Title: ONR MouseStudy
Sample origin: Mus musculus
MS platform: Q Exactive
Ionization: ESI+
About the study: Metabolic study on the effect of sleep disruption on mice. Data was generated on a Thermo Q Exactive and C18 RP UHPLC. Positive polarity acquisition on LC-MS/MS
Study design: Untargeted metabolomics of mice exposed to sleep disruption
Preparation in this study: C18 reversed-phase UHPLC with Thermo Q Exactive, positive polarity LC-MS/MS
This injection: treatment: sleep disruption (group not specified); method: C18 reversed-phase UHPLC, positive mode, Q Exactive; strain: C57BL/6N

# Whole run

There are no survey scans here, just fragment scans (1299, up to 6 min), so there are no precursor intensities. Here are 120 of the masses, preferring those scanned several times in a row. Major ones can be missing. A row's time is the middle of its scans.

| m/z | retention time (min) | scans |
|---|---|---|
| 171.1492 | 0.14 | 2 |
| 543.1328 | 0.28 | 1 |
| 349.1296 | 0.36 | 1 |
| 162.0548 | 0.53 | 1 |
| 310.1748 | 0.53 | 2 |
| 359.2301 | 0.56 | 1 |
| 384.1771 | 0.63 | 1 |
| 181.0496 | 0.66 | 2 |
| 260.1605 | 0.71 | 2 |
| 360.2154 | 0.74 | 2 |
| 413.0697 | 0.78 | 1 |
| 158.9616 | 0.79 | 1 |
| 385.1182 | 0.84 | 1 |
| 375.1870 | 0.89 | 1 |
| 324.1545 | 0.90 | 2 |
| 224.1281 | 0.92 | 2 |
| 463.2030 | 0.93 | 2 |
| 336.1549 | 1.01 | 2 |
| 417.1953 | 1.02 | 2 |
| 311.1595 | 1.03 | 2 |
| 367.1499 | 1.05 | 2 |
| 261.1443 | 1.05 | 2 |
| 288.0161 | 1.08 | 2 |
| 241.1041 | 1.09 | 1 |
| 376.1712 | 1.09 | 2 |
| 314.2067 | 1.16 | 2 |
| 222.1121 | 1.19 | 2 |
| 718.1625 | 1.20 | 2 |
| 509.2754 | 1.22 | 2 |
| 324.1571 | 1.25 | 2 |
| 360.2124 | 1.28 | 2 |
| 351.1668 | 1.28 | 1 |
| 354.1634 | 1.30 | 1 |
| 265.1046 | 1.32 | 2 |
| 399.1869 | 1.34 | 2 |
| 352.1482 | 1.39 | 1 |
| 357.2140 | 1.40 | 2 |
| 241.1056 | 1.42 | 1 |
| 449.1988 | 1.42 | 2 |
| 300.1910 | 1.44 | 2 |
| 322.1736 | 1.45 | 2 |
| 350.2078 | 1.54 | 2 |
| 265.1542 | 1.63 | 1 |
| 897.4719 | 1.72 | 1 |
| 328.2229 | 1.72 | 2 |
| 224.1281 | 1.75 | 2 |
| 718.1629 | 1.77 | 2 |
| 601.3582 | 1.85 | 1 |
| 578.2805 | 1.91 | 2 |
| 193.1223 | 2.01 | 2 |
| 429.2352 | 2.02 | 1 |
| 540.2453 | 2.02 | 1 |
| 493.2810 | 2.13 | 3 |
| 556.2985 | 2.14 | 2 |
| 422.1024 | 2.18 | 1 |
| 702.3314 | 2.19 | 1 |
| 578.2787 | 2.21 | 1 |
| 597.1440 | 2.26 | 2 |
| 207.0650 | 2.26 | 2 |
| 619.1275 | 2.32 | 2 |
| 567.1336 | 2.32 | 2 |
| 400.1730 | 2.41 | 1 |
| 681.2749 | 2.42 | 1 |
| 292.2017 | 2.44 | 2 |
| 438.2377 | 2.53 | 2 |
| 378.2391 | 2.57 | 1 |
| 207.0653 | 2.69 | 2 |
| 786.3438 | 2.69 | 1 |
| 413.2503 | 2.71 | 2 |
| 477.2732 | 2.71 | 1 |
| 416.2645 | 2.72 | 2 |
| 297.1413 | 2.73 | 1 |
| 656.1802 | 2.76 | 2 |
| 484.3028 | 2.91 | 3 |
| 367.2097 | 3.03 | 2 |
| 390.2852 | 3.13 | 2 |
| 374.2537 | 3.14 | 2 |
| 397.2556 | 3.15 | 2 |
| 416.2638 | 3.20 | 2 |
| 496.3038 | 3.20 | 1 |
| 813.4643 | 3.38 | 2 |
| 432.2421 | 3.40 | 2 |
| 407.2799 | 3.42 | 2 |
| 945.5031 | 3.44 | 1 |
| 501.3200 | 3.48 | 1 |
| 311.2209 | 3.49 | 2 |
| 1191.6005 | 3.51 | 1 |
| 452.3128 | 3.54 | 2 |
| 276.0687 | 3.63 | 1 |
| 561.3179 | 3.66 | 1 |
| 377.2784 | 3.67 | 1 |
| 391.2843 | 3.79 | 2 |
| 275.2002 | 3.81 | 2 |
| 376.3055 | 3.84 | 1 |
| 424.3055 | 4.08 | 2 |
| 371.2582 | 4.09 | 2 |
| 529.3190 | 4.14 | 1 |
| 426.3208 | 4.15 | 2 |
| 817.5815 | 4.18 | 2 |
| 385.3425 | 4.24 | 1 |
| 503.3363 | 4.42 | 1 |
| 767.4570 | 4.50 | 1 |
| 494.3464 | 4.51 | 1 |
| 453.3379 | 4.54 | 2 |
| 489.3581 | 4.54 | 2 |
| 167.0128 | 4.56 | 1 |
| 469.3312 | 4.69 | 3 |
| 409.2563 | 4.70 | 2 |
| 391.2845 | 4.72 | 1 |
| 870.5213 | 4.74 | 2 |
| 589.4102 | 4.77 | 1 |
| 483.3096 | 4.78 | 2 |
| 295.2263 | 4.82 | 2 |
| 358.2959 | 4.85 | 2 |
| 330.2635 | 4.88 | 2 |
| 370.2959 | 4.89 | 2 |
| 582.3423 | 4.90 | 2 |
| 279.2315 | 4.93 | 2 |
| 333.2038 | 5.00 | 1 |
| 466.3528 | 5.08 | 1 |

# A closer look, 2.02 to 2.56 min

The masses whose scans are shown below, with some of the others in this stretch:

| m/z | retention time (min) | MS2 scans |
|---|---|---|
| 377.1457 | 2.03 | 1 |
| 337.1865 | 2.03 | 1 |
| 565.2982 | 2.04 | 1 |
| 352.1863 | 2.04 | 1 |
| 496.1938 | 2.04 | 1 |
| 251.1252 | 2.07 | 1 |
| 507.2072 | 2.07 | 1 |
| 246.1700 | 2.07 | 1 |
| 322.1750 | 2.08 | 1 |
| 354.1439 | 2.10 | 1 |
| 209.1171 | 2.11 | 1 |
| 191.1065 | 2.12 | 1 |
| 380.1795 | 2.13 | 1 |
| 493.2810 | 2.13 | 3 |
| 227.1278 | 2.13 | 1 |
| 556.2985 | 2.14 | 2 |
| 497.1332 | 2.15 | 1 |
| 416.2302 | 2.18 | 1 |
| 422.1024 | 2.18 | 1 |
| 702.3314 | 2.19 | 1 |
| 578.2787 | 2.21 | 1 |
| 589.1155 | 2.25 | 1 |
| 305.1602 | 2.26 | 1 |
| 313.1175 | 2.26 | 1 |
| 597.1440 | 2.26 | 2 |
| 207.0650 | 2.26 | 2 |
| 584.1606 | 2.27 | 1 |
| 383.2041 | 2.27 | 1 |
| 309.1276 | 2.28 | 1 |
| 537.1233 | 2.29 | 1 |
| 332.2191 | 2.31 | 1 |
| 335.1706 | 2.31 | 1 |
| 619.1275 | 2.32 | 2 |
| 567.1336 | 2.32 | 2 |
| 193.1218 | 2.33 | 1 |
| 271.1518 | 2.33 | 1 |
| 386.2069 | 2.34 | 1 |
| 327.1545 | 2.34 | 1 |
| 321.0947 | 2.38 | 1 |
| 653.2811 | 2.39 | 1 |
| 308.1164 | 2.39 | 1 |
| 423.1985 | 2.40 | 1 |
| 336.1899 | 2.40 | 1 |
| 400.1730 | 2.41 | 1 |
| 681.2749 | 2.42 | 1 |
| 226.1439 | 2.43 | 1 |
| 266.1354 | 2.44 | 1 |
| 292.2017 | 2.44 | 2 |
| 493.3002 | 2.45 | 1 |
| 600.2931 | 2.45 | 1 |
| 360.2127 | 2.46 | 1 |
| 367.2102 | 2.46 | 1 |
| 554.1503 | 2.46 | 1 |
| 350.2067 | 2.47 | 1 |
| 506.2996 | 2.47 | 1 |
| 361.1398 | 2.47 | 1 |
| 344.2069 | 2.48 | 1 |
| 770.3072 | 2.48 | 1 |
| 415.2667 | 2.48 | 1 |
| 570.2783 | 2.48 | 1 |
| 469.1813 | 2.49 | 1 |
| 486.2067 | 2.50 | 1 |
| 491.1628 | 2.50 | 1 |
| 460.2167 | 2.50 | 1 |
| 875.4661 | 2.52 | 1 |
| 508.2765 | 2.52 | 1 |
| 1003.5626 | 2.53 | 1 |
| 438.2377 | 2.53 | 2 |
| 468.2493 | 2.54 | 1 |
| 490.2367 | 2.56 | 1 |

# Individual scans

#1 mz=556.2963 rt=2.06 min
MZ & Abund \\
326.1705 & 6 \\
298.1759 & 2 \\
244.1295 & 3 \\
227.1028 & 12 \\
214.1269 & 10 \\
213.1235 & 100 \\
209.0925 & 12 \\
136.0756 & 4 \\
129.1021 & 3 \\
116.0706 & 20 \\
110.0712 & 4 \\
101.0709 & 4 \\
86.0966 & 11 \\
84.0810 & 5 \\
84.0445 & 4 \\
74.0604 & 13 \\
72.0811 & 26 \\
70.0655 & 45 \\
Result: Ion C25H42N5O9+, likely [M+H]+ of C25H41N5O9; structure open. Confidence 0.99.
Peak formulas, by exact mass:
- 70.0655 = C4H8N+
- 72.0811 = C4H10N+
- 74.0604 = C3H8NO+
- 84.0810 = C5H10N+
- 86.0966 = C5H12N+
- 101.0709 = C4H9N2O+
- 116.0706 = C5H10NO2+
- 209.0925 = C10H13N2O3+
- 213.1235 = C10H17N2O3+
- 227.1028 = C10H15N2O4+
- 326.1705 = C15H24N3O5+
Candidates for C25H41N5O9 [M+H]+, with the chance of each:
- 0.20 CC(=O)NC(C(=O)NC(C(=O)NC(C(=O)N1CCCC1C(=O)N1CCCC1C(=O)O)C(C)C)C(C)O)C(C)O (in silico)
- 0.80 none of these

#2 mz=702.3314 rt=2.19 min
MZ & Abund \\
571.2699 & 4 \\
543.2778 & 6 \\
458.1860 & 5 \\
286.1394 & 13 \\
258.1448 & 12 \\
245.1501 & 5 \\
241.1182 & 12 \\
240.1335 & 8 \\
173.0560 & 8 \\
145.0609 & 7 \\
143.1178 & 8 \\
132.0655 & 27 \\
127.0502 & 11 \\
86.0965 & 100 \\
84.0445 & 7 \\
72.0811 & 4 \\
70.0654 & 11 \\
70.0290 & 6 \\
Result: Ion C29H48N7O13+, likely [M+H]+ of C29H47N7O13; structure open. Confidence 0.94. Class: Carboxylic acids and derivatives.
Peak formulas, by exact mass:
- 70.0290 = C3H4NO+
- 70.0654 = C4H8N+
- 72.0811 = C4H10N+
- 84.0445 = C4H6NO+
- 86.0965 = C5H12N+
- 127.0502 = C5H7N2O2+
- 132.0655 = C5H10NO3+
- 143.1178 = C7H15N2O+
- 145.0609 = C5H9N2O3+
- 173.0560 = C6H9N2O4+
- 240.1335 = C11H18N3O3+
- 241.1182 = C11H17N2O4+
- 286.1394 = C12H20N3O5+

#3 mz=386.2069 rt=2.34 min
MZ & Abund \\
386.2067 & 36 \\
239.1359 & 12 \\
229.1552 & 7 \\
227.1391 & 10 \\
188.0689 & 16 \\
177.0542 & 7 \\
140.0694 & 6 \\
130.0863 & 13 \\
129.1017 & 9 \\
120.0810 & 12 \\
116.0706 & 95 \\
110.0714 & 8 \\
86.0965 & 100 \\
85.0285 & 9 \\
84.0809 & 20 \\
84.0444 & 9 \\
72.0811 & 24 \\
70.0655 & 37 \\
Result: Ion C19H29N3NaO4+, likely [M+Na]+ of C19H29N3O4; structure open. Confidence 0.87.
Peak formulas, by exact mass:
- 70.0655 = C4H8N+
- 72.0811 = C4H10N+
- 84.0444 = C4H6NO+
- 84.0809 = C5H10N+
- 85.0285 = C4H5O2+
- 86.0965 = C5H12N+
- 110.0714 = C5H8N3+
- 116.0706 = C5H10NO2+
- 120.0810 = C8H10N+
- 129.1017 = C6H13N2O+
- 130.0863 = C6H12NO2+
- 177.0542 = C10H9O3+
- 188.0689 = C9H11NNaO2+
- 227.1391 = C11H19N2O3+
- 239.1359 = C10H20N2NaO3+
- 386.2067 = C19H29N3NaO4+ (precursor)
Candidates for C19H29N3O4 [M+Na]+, with the chance of each:
- 0.48 Val-Val-Phe, CC(C)C(N)C(=O)NC(C(=O)NC(Cc1ccccc1)C(=O)O)C(C)C
- 0.52 none of these

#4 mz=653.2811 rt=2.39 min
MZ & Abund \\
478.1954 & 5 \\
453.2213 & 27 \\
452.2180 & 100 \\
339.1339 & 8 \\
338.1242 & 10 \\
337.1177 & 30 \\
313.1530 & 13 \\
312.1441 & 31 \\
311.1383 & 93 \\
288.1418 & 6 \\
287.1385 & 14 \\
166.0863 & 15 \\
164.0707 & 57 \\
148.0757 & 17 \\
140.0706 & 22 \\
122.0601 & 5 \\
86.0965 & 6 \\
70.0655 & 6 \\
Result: By mass alone: 86.0965 C5H12N+, 70.0655 C4H8N+.

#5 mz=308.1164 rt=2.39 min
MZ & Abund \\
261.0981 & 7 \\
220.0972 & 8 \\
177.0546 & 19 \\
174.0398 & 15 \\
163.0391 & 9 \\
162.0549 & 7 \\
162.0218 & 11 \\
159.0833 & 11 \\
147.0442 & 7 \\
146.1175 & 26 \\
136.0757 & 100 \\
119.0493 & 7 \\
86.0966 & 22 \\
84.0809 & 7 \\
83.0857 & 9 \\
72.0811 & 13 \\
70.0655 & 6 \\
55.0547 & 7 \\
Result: Candidate ion formulas, none certain: C12H22NO6S+, score 0.85. If right, neutral C12H21NO6S, [M+H]+. Under C12H22NO6S+: fragment formulas: 220.0972 C12H14NO3+, 177.0546 C10H9O3+, 174.0398 C6H8NO5+, 163.0391 C9H7O3+, 162.0549 C9H8NO2+, 162.0218 C5H8NO3S+, 159.0833 C8H15OS+, 147.0442 C9H7O2+, 146.1175 C7H16NO2+, 136.0757 C8H10NO+, 119.0493 C8H7O+, 86.0966 C5H12N+, 84.0809 C5H10N+, 83.0857 C6H11+, 72.0811 C4H10N+, 70.0655 C4H8N+, 55.0547 C4H7+.

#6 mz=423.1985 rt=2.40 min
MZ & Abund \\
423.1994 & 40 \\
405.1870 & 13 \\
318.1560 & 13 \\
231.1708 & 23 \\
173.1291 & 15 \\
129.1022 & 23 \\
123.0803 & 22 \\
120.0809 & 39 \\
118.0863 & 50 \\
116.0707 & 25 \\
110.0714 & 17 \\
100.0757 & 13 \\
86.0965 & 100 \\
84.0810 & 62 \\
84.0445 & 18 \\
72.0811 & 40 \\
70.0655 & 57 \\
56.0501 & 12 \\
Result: Best ion formula, uncertain: C21H28N4NaO4+. Another ion of the same compound would help confirm this. Confidence 0.66.
Peak formulas, by exact mass:
- 56.0501 = C3H6N+
- 70.0655 = C4H8N+
- 72.0811 = C4H10N+
- 84.0445 = C4H6NO+
- 84.0810 = C5H10N+
- 86.0965 = C5H12N+
- 100.0757 = C5H10NO+
- 110.0714 = C5H8N3+
- 116.0707 = C5H10NO2+
- 118.0863 = C5H12NO2+
- 120.0809 = C8H10N+
- 123.0803 = C8H11O+
- 129.1022 = C6H13N2O+
- 318.1560 = C18H21N3NaO+
- 423.1994 = C21H28N4NaO4+ (precursor)

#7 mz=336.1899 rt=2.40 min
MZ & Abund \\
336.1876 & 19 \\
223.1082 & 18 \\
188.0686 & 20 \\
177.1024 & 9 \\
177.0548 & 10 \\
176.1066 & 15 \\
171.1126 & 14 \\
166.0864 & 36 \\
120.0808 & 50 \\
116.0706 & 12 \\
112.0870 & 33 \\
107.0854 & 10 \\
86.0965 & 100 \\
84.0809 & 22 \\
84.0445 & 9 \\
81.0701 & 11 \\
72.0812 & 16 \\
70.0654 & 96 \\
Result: Ion C17H26N3O4+, likely [M+H]+ of C17H25N3O4; structure open. Confidence 0.82.
Peak formulas, by exact mass:
- 70.0654 = C4H8N+
- 72.0812 = C4H10N+
- 81.0701 = C6H9+
- 84.0445 = C4H6NO+
- 84.0809 = C5H10N+
- 86.0965 = C5H12N+
- 107.0854 = C8H11+
- 112.0870 = C5H10N3+
- 116.0706 = C5H10NO2+
- 120.0808 = C8H10N+
- 166.0864 = C9H12NO2+
- 171.1126 = C8H15N2O2+
- 176.1066 = C11H14NO+
- 177.0548 = C10H9O3+
- 177.1024 = C10H13N2O+
- 223.1082 = C11H15N2O3+
Candidates for C17H25N3O4 [M+H]+, with the chance of each:
- 0.04 Gly-Leu-Phe, CC(C)CC(NC(=O)CN)C(=O)NC(Cc1ccccc1)C(=O)O
- 0.04 Ile-Gly-Phe, CCC(C)C(N)C(=O)NCC(=O)NC(Cc1ccccc1)C(=O)O
- 0.03 Leu-Gly-Phe, CC(C)CC(N)C(=O)NCC(=O)NC(Cc1ccccc1)C(=O)O
- 0.89 none of these

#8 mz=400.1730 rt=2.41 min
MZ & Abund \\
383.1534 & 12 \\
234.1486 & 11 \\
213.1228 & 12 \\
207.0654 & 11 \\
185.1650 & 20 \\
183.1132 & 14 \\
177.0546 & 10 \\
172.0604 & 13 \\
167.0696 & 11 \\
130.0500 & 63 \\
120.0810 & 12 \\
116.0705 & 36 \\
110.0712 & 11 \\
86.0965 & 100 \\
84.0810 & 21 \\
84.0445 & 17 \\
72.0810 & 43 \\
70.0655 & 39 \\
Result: Best ion formula, uncertain: C17H26N3O8+. Confidence 0.69.
Peak formulas, by exact mass:
- 70.0655 = C4H8N+
- 72.0810 = C4H10N+
- 84.0445 = C4H6NO+
- 84.0810 = C5H10N+
- 86.0965 = C5H12N+
- 110.0712 = C5H8N3+
- 116.0705 = C5H10NO2+
- 120.0810 = C8H10N+
- 130.0500 = C5H8NO3+
- 167.0696 = C9H11O3+
- 172.0604 = C7H10NO4+
- 177.0546 = C10H9O3+
- 183.1132 = C9H15N2O2+
- 185.1650 = C10H21N2O+
- 207.0654 = C11H11O4+
- 213.1228 = C10H17N2O3+
- 234.1486 = C14H20NO2+

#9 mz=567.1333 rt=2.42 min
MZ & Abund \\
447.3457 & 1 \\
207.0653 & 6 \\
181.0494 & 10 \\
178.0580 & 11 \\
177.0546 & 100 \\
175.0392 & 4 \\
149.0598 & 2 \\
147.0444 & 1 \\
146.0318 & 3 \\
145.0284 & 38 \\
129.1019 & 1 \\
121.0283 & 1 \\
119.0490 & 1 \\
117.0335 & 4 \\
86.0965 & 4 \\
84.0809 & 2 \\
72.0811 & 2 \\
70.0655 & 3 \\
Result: Best ion formula, uncertain: C25H27O15+. Confidence 0.66.
Peak formulas, by exact mass:
- 145.0284 = C9H5O2+
- 177.0546 = C10H9O3+
- 181.0494 = C9H9O4+
- 207.0653 = C11H11O4+
Candidates for C25H26O15 [M+H]+, with the chance of each:
- 0.13 COc1cc(C=CC(=O)OC(C(=O)O)C(O)C(O)C(OC(=O)c2cc(OC)c(O)c(OC)c2)C(=O)O)ccc1O (in silico)
- 0.87 none of these

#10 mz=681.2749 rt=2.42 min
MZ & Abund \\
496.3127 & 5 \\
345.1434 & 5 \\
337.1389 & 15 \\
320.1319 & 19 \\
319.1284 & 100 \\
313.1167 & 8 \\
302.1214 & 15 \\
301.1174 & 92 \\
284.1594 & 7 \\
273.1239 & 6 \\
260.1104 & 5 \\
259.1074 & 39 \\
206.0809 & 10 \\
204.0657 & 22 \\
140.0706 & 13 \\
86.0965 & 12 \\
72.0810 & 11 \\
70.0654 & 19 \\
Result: Formula only (level 4): ion C25H49N2O17S+; adduct uncertain.
Peak formulas, by exact mass:
- 70.0654 = C4H8N+
- 72.0810 = C4H10N+
- 86.0965 = C5H12N+
- 140.0706 = C7H10NO2+
- 204.0657 = C11H10NO3+
- 206.0809 = C11H12NO3+
- 259.1074 = C14H15N2O3+
- 273.1239 = C15H17N2O3+
- 301.1174 = C16H17N2O4+
- 313.1167 = C17H17N2O4+
- 319.1284 = C16H19N2O5+
- 337.1389 = C16H21N2O6+
- 496.3127 = C23H46NO10+

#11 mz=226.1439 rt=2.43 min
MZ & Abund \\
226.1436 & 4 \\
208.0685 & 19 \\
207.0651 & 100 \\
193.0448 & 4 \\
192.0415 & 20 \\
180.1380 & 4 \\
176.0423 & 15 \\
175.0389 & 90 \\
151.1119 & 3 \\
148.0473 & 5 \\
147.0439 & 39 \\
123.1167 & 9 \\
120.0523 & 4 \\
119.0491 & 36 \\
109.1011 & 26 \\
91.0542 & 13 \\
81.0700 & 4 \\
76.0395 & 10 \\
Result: Best ion formula, uncertain: C12H20NO3+. Much of the strong signal is not assigned to this ion.

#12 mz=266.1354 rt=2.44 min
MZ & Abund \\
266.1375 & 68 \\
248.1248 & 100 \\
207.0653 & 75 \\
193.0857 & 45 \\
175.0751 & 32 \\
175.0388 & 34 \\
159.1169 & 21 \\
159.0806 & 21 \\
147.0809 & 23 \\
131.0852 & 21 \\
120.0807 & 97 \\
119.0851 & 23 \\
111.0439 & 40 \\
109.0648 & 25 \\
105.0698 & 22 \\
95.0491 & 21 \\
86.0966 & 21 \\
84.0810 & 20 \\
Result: Ion C12H21NNaO4+, likely [M+Na]+ of C12H21NO4; structure open. Confidence 0.86.
Peak formulas, by exact mass:
- 84.0810 = C5H10N+
- 86.0966 = C5H12N+
- 95.0491 = C6H7O+
- 105.0698 = C8H9+
- 109.0648 = C7H9O+
- 111.0439 = C6H7O2+
- 119.0851 = C9H11+
- 120.0807 = C8H10N+
- 131.0852 = C10H11+
- 147.0809 = C10H11O+
- 159.0806 = C11H11O+
- 175.0751 = C11H11O2+
- 193.0857 = C11H13O3+
- 248.1248 = C12H19NNaO3+ (H2O lost)
- 266.1375 = C12H21NNaO4+ (precursor)

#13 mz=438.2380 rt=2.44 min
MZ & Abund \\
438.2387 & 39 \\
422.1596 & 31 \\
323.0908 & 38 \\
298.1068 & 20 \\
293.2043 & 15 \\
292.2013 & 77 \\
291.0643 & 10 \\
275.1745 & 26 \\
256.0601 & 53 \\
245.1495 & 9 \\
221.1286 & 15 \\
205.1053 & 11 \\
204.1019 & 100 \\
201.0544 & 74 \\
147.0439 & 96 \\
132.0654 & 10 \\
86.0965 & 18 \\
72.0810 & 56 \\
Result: [M+H]+ of C25H31N3O4; probably Dicoumaroyl Spermidine, O=C(C=Cc1ccc(O)cc1)NCCCCNCCCNC(=O)C=Cc1ccc(O)cc1 or a near isomer. Confidence 0.81.
Peak formulas, by exact mass:
- 72.0810 = C4H10N+
- 86.0965 = C5H12N+
- 132.0654 = C5H10NO3+
- 147.0439 = C9H7O2+
- 201.0544 = C12H9O3+
- 204.1019 = C12H14NO2+
- 221.1286 = C12H17N2O2+
- 245.1495 = C11H21N2O4+
- 256.0601 = C14H10NO4+
- 275.1745 = C16H23N2O2+
- 292.2013 = C16H26N3O2+
- 298.1068 = C17H16NO4+
- 438.2387 = C25H32N3O4+ (precursor)
Candidates for C25H31N3O4 [M+H]+, with the chance of each:
- 0.41 Dicoumaroyl Spermidine, O=C(C=Cc1ccc(O)cc1)NCCCCNCCCNC(=O)C=Cc1ccc(O)cc1
- 0.10 O=C1CC(c2ccc(O)cc2)NCCCN(C(=O)C=Cc2ccc(O)cc2)CCCCN1
- 0.49 none of these

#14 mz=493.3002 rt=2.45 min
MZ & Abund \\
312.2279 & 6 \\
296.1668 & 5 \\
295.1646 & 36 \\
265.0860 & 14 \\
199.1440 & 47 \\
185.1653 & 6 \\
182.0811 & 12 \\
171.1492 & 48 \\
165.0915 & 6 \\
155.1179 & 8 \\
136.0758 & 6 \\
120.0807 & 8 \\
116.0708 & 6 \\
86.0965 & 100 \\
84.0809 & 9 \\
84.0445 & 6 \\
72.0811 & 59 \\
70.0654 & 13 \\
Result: Ion C25H41N4O6+, likely [M+H]+ of C25H40N4O6; structure open. Confidence 0.98.
Peak formulas, by exact mass:
- 70.0654 = C4H8N+
- 72.0811 = C4H10N+
- 84.0445 = C4H6NO+
- 84.0809 = C5H10N+
- 86.0965 = C5H12N+
- 116.0708 = C5H10NO2+
- 120.0807 = C8H10N+
- 136.0758 = C8H10NO+
- 155.1179 = C8H15N2O+
- 165.0915 = C10H13O2+
- 171.1492 = C9H19N2O+
- 182.0811 = C9H12NO3+
- 185.1653 = C10H21N2O+
- 199.1440 = C10H19N2O2+
- 265.0860 = C17H13O3+
- 295.1646 = C15H23N2O4+
- 312.2279 = C16H30N3O3+
Candidates for C25H40N4O6 [M+H]+, with the chance of each:
- 0.13 CCC(C)C(NC(=O)C(NC(=O)C(N)C(C)C)C(C)C)C(=O)NC(Cc1ccc(O)cc1)C(=O)O (in silico)
- 0.04 CC(C)CC(NC(=O)C(NC(=O)C(N)C(C)C)C(C)C)C(=O)NC(Cc1ccc(O)cc1)C(=O)O (in silico)
- 0.83 none of these

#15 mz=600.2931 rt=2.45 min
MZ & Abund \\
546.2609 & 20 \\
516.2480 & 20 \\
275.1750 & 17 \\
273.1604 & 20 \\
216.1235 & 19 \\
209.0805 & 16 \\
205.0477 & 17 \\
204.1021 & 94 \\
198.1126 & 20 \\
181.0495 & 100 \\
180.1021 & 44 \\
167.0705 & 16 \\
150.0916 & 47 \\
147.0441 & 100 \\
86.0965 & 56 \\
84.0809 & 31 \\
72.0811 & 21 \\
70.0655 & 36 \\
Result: Neutral losses: 3 H2O to 546.2609. By mass alone: 150.0916 C9H12NO+, 86.0965 C5H12N+, 84.0809 C5H10N+, 72.0811 C4H10N+, 70.0655 C4H8N+.

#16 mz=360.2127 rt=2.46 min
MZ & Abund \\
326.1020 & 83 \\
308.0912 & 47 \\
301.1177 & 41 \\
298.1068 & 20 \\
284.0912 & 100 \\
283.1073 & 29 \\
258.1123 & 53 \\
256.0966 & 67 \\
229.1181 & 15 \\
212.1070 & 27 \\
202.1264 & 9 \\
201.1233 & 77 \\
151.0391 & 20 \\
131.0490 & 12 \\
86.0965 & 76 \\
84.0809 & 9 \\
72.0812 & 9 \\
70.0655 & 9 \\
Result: The ion is C16H30N3O6+. A better scan would help confirm this.

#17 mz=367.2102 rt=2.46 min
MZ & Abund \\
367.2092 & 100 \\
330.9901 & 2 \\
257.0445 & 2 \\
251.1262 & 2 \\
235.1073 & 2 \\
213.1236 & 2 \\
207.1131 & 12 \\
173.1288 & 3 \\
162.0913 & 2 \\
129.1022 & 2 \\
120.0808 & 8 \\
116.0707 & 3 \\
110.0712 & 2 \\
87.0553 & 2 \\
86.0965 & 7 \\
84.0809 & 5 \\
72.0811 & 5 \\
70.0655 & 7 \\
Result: By mass alone: 120.0808 C8H10N+, 116.0707 C5H10NO2+, 110.0712 C5H8N3+, 87.0553 C3H7N2O+, 86.0965 C5H12N+, 84.0809 C5H10N+, 72.0811 C4H10N+, 70.0655 C4H8N+.

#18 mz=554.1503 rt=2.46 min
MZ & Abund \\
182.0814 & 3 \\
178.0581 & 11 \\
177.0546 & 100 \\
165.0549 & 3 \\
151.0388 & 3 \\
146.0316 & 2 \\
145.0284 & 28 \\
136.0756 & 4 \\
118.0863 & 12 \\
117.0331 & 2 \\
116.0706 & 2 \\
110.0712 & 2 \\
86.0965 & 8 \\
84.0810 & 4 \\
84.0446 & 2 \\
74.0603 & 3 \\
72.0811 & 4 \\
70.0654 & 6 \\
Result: Ion C24H28NO14+, likely [M+NH4]+ of C24H24O14; structure open. Confidence 0.72.
Peak formulas, by exact mass:
- 145.0284 = C9H5O2+
- 177.0546 = C10H9O3+
Candidates for C24H24O14 [M+NH4]+, with the chance of each:
- 0.07 COc1cc(C=CC(=O)OC(C(O)C(=O)O)C(O)C(OC(=O)c2ccc(O)c(OC)c2)C(=O)O)ccc1O (in silico)
- 0.06 COc1cc(C=CC(=O)OC(C(=O)O)C(O)C(O)C(OC(=O)c2ccc(O)c(OC)c2)C(=O)O)ccc1O (in silico)
- 0.87 none of these

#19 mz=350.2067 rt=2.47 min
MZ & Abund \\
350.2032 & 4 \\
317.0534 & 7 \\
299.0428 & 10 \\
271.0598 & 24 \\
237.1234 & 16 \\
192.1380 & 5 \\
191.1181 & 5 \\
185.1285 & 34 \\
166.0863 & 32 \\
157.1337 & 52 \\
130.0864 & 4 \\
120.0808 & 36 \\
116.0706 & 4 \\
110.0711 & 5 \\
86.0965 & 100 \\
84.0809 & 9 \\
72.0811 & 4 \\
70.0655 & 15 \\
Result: [M+H]+ of C18H27N3O4; a weak lead is Ile-Ala-Phe, CCC(C)C(N)C(=O)NC(C)C(=O)NC(Cc1ccccc1)C(=O)O or something close to it. Confidence 0.70. Class: Polypeptides.
Peak formulas, by exact mass:
- 70.0655 = C4H8N+
- 72.0811 = C4H10N+
- 84.0809 = C5H10N+
- 86.0965 = C5H12N+
- 110.0711 = C5H8N3+
- 116.0706 = C5H10NO2+
- 120.0808 = C8H10N+
- 157.1337 = C8H17N2O+
- 166.0863 = C9H12NO2+
- 185.1285 = C9H17N2O2+
- 191.1181 = C11H15N2O+
- 192.1380 = C12H18NO+
- 237.1234 = C12H17N2O3+

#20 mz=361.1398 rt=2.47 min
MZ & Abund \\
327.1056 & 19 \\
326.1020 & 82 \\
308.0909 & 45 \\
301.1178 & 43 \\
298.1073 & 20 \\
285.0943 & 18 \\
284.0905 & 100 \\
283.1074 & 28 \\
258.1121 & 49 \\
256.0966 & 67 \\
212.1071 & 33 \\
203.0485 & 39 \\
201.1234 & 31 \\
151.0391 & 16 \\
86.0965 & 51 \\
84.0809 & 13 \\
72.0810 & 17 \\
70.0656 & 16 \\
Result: Best ion formula, uncertain: C18H21N2O6+. The call may need more than this one scan. Confidence 0.52.
Peak formulas, by exact mass:
- 70.0656 = C4H8N+
- 72.0810 = C4H10N+
- 84.0809 = C5H10N+
- 86.0965 = C5H12N+
- 151.0391 = C8H7O3+
- 212.1071 = C14H14NO+
- 256.0966 = C15H14NO3+
- 258.1121 = C15H16NO3+
- 283.1074 = C16H15N2O3+ (C2H6O3 lost)
- 284.0905 = C16H14NO4+ (C2H7NO2 lost)
- 298.1073 = C17H16NO4+ (CH5NO2 lost)
- 301.1178 = C16H17N2O4+ (C2H4O2 lost)
- 308.0909 = C18H14NO4+ (2 H2O + NH3 lost)
- 326.1020 = C18H16NO5+ (H2O + NH3 lost)

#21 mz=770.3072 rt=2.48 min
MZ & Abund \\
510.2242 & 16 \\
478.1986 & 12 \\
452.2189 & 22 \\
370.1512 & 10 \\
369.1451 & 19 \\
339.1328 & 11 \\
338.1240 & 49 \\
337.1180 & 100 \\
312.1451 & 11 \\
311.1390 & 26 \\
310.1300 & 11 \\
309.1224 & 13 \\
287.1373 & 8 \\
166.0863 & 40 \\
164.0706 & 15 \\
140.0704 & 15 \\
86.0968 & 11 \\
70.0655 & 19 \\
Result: By mass alone: 86.0968 C5H12N+, 70.0655 C4H8N+.

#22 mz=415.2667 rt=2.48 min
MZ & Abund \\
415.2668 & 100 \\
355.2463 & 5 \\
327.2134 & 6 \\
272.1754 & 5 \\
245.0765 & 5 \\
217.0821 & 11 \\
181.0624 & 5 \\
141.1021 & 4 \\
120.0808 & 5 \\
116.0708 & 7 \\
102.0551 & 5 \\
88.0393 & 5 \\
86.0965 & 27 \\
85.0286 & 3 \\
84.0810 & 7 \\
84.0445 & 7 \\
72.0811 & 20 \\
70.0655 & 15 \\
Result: Neutral losses: C2H4O2 to 355.2463. By mass alone: 120.0808 C8H10N+, 116.0708 C5H10NO2+, 102.0551 C4H8NO2+, 88.0393 C3H6NO2+, 86.0965 C5H12N+, 85.0286 C4H5O2+, 84.0810 C5H10N+, 84.0445 C4H6NO+, 72.0811 C4H10N+, 70.0655 C4H8N+.

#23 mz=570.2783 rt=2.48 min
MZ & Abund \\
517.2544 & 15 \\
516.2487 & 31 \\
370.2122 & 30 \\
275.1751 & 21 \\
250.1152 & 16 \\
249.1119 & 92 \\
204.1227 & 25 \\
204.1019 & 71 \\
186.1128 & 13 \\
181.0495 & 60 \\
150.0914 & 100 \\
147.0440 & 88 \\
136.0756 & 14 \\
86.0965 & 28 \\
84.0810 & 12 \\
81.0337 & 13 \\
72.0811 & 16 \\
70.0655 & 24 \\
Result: Ion C30H40N3O8+, likely [M+H]+ of C30H39N3O8; structure open. Confidence 0.71.
Peak formulas, by exact mass:
- 70.0655 = C4H8N+
- 72.0811 = C4H10N+
- 81.0337 = C5H5O+
- 84.0810 = C5H10N+
- 86.0965 = C5H12N+
- 136.0756 = C8H10NO+
- 147.0440 = C9H7O2+
- 150.0914 = C9H12NO+
- 181.0495 = C9H9O4+
- 186.1128 = C9H16NO3+
- 204.1019 = C12H14NO2+
- 204.1227 = C9H18NO4+
- 249.1119 = C14H17O4+
- 275.1751 = C16H23N2O2+
- 370.2122 = C21H28N3O3+
- 516.2487 = C30H34N3O5+ (3 H2O lost)

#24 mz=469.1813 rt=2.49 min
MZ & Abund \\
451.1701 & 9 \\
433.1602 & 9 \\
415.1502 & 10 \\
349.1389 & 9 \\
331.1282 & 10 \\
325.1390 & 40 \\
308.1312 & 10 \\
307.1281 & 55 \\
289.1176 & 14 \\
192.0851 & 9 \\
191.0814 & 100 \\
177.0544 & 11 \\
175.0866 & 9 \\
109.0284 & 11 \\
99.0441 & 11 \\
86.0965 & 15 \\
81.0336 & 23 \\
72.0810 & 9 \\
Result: Best ion formula, uncertain: C21H29N2O10+. Confidence 0.54.
Peak formulas, by exact mass:
- 72.0810 = C4H10N+
- 81.0336 = C5H5O+
- 86.0965 = C5H12N+
- 99.0441 = C5H7O2+
- 109.0284 = C6H5O2+
- 175.0866 = C10H11N2O+
- 177.0544 = C10H9O3+
- 191.0814 = C10H11N2O2+
- 289.1176 = C15H17N2O4+
- 307.1281 = C15H19N2O5+
- 325.1390 = C15H21N2O6+
- 331.1282 = C17H19N2O5+
- 349.1389 = C17H21N2O6+
- 415.1502 = C21H23N2O7+ (3 H2O lost)
- 433.1602 = C21H25N2O8+ (2 H2O lost)
- 451.1701 = C21H27N2O9+ (H2O lost)

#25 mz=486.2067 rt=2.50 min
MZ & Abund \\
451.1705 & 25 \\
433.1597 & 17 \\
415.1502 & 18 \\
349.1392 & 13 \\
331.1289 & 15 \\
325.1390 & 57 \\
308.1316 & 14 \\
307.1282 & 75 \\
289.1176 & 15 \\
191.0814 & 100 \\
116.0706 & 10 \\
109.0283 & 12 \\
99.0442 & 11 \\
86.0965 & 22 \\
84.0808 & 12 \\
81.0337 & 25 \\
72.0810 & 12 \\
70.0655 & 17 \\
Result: Ion C21H32N3O10+, likely [M+NH4]+ of C21H28N2O10; structure open. Confidence 0.74.
Peak formulas, by exact mass:
- 70.0655 = C4H8N+
- 72.0810 = C4H10N+
- 81.0337 = C5H5O+
- 84.0808 = C5H10N+
- 86.0965 = C5H12N+
- 99.0442 = C5H7O2+
- 109.0283 = C6H5O2+
- 116.0706 = C5H10NO2+
- 191.0814 = C10H11N2O2+
- 289.1176 = C15H17N2O4+
- 307.1282 = C15H19N2O5+
- 325.1390 = C15H21N2O6+
- 349.1392 = C17H21N2O6+
- 415.1502 = C21H23N2O7+
- 433.1597 = C21H25N2O8+ (2 H2O + NH3 lost)
- 451.1705 = C21H27N2O9+ (H2O + NH3 lost)

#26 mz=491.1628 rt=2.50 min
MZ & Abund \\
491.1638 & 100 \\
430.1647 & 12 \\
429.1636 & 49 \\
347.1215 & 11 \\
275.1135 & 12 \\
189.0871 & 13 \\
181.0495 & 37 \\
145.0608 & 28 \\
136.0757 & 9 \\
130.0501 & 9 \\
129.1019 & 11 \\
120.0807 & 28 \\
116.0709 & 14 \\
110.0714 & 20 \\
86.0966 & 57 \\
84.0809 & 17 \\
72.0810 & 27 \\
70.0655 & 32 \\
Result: Elutes with scan 25, and together they fit one molecule, C21H28N2O10, as [M+NH4]+ there and [M+Na]+ here. That would make the ion C21H28N2NaO10+.
Peak formulas, by exact mass:
- 70.0655 = C4H8N+
- 72.0810 = C4H10N+
- 84.0809 = C5H10N+
- 86.0966 = C5H12N+
- 116.0709 = C5H10NO2+
- 120.0807 = C8H10N+
- 129.1019 = C6H13N2O+
- 130.0501 = C5H8NO3+
- 136.0757 = C8H10NO+
- 145.0608 = C5H9N2O3+
- 181.0495 = C9H9O4+
- 189.0871 = C7H13N2O4+
- 275.1135 = C12H19O7+
- 347.1215 = C15H20N2NaO6+
- 429.1636 = C20H26N2NaO7+ (CH2O3 lost)
- 491.1638 = C21H28N2NaO10+ (precursor)

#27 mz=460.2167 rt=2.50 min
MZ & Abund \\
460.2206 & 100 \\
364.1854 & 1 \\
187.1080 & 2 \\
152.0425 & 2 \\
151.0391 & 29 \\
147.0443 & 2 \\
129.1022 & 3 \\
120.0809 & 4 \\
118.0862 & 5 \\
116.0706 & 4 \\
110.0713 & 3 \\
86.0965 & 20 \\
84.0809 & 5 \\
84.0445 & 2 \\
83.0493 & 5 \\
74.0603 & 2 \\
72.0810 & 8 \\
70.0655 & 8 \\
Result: Best ion formula, uncertain: C21H34NO10+. A better scan would help confirm this. Confidence 0.84.
Peak formulas, by exact mass:
- 83.0493 = C5H7O+
- 147.0443 = C9H7O2+
- 151.0391 = C8H7O3+
- 460.2206 = C21H34NO10+ (precursor)

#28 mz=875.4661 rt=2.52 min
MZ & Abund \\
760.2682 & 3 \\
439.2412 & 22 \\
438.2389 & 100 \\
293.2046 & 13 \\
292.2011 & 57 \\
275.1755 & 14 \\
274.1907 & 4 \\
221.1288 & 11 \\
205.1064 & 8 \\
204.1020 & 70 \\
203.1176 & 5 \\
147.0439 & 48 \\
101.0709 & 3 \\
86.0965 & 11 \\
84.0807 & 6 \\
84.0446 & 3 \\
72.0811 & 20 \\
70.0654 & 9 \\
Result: Appears at about the same time as scan 13, and the two masses fit one molecule, C25H31N3O4, as [M+H]+ there and [2M+H]+ here. So this ion is probably C50H63N6O8+.
Peak formulas, by exact mass:
- 70.0654 = C4H8N+
- 72.0811 = C4H10N+
- 84.0807 = C5H10N+
- 86.0965 = C5H12N+
- 147.0439 = C9H7O2+
- 203.1176 = C12H15N2O+
- 204.1020 = C12H14NO2+
- 221.1288 = C12H17N2O2+
- 275.1755 = C16H23N2O2+
- 292.2011 = C16H26N3O2+
- 438.2389 = C25H32N3O4+

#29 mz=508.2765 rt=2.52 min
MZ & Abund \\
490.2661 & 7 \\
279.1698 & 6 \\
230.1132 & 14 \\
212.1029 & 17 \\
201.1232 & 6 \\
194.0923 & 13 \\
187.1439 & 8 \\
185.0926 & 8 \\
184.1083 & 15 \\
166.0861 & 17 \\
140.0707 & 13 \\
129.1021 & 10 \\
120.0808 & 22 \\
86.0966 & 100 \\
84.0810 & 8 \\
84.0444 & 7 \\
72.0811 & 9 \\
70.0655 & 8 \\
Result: Ion C24H38N5O7+, likely [M+H]+ of C24H37N5O7; structure open. Confidence 0.99.
Peak formulas, by exact mass:
- 70.0655 = C4H8N+
- 72.0811 = C4H10N+
- 84.0444 = C4H6NO+
- 84.0810 = C5H10N+
- 86.0966 = C5H12N+
- 120.0808 = C8H10N+
- 129.1021 = C6H13N2O+
- 140.0707 = C7H10NO2+
- 166.0861 = C9H12NO2+
- 184.1083 = C8H14N3O2+
- 185.0926 = C8H13N2O3+
- 187.1439 = C9H19N2O2+
- 194.0923 = C9H12N3O2+
- 201.1232 = C9H17N2O3+
- 212.1029 = C9H14N3O3+
- 230.1132 = C9H16N3O4+
- 279.1698 = C15H23N2O3+
- 490.2661 = C24H36N5O6+ (H2O lost)
Candidates for C24H37N5O7 [M+H]+, with the chance of each:
- 0.18 CC(C)CC(NC(=O)C(NC(=O)C(N)CCC(N)=O)C(C)O)C(=O)NC(Cc1ccccc1)C(=O)O (in silico)
- 0.82 none of these

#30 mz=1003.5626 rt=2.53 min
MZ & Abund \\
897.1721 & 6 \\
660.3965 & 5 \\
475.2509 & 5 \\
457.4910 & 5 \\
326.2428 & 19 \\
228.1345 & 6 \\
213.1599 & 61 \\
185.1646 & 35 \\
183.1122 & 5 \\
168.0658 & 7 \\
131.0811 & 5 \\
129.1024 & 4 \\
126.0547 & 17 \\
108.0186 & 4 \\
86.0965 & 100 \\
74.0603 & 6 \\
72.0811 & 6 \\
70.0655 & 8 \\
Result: By mass alone: 168.0658 C8H10NO3+, 86.0965 C5H12N+, 74.0603 C3H8NO+, 72.0811 C4H10N+, 70.0655 C4H8N+.

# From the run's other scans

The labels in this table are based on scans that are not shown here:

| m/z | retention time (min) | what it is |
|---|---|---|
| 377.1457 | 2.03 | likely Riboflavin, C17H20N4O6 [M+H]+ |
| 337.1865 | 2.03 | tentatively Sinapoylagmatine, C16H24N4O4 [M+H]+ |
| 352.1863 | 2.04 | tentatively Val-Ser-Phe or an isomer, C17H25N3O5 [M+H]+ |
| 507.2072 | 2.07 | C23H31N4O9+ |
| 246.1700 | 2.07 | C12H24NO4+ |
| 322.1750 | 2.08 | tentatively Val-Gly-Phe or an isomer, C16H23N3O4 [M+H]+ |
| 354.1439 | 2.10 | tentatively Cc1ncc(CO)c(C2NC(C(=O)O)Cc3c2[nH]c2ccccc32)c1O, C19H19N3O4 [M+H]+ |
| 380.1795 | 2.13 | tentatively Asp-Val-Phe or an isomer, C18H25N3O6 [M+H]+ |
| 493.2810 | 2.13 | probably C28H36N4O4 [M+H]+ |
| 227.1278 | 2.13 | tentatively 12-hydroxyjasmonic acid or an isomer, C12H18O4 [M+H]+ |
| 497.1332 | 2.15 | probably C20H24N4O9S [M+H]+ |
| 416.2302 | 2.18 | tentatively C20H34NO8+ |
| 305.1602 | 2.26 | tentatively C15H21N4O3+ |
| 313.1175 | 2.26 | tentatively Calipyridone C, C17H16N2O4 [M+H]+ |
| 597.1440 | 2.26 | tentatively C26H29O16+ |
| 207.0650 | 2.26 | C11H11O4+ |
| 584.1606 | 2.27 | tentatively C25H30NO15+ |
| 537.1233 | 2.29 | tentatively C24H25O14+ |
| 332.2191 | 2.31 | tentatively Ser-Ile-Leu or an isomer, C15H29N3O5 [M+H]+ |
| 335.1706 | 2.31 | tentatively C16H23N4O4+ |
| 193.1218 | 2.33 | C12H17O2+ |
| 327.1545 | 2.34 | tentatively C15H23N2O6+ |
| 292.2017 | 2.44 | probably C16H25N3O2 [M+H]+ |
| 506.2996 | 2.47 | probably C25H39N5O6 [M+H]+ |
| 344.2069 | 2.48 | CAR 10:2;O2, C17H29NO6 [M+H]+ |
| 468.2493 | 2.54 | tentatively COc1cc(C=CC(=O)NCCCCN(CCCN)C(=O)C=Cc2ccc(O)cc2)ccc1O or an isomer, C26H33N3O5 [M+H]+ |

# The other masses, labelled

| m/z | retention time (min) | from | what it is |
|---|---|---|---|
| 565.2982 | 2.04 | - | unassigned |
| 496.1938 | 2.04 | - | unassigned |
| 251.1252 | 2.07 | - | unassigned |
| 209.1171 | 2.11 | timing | probably [M+H-H2O]+ of the molecule that gives 227.1278 (tentatively 12-hydroxyjasmonic acid or an isomer) |
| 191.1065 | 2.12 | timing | probably [M+H-2H2O]+ of the molecule that gives 227.1278 (tentatively 12-hydroxyjasmonic acid or an isomer) |
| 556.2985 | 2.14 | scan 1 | probably C25H41N5O9 [M+H]+ |
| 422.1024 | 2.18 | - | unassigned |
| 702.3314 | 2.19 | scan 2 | probably C29H47N7O13 [M+H]+ |
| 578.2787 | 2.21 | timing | probably [M+Na]+ of the molecule that gives 556.2985 (C25H41N5O9) |
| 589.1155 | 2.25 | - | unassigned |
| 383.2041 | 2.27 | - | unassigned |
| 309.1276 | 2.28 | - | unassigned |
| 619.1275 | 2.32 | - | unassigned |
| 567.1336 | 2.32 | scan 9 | tentatively C25H27O15+ |
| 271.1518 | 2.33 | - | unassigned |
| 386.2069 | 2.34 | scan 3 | probably C19H29N3O4 [M+Na]+ |
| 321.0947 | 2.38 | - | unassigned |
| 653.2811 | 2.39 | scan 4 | unassigned |
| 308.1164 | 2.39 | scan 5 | unassigned |
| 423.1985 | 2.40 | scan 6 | tentatively C21H28N4NaO4+ |
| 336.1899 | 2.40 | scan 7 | probably C17H25N3O4 [M+H]+ |
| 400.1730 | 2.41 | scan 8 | tentatively C17H26N3O8+ |
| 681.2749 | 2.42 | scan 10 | C25H49N2O17S+ |
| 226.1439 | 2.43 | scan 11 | tentatively C12H20NO3+ (the spectrum may be mixed) |
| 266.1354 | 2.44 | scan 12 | probably C12H21NO4 [M+Na]+ |
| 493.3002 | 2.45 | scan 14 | probably C25H40N4O6 [M+H]+ |
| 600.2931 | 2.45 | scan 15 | unassigned |
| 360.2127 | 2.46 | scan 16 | probably C16H30N3O6+ |
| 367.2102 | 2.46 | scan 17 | unassigned |
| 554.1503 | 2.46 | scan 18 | probably C24H24O14 [M+NH4]+ |
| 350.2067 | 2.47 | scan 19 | tentatively Ile-Ala-Phe or an isomer, C18H27N3O4 [M+H]+ |
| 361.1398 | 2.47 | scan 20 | tentatively C18H21N2O6+ |
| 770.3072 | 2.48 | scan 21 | unassigned |
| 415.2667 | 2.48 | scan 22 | unassigned |
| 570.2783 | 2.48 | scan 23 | probably C30H39N3O8 [M+H]+ |
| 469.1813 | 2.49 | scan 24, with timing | probably [M+H]+ of the molecule that gives 486.2067 (C21H28N2O10) |
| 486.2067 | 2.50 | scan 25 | probably C21H28N2O10 [M+NH4]+ |
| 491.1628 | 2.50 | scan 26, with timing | probably [M+Na]+ of the molecule that gives 486.2067 (C21H28N2O10) |
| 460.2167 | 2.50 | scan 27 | tentatively C21H34NO10+ |
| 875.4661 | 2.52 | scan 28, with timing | probably [2M+H]+ of the molecule that gives 438.2377 (likely Dicoumaroyl Spermidine or an isomer) |
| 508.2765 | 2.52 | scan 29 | probably C24H37N5O7 [M+H]+ |
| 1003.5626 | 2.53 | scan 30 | unassigned |
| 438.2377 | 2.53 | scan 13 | likely Dicoumaroyl Spermidine or an isomer, C25H31N3O4 [M+H]+ |
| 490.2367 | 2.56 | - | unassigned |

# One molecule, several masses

- At 2.13 min, 3 masses probably come from one molecule, tentatively 12-hydroxyjasmonic acid or an isomer (C12H18O4): 227.1278 [M+H]+, 209.1171 [M+H-H2O]+ and 191.1065 [M+H-2H2O]+.
- At 2.14 min, 2 masses probably come from one molecule, C25H41N5O9: 556.2985 [M+H]+ and 578.2787 [M+Na]+.
- At 2.50 min, 3 masses probably come from one molecule, C21H28N2O10: 486.2067 [M+NH4]+, 469.1813 [M+H]+ and 491.1628 [M+Na]+.
- At 2.53 min, 2 masses probably come from one molecule, likely Dicoumaroyl Spermidine or an isomer (C25H31N3O4): 438.2377 [M+H]+ and 875.4661 [2M+H]+.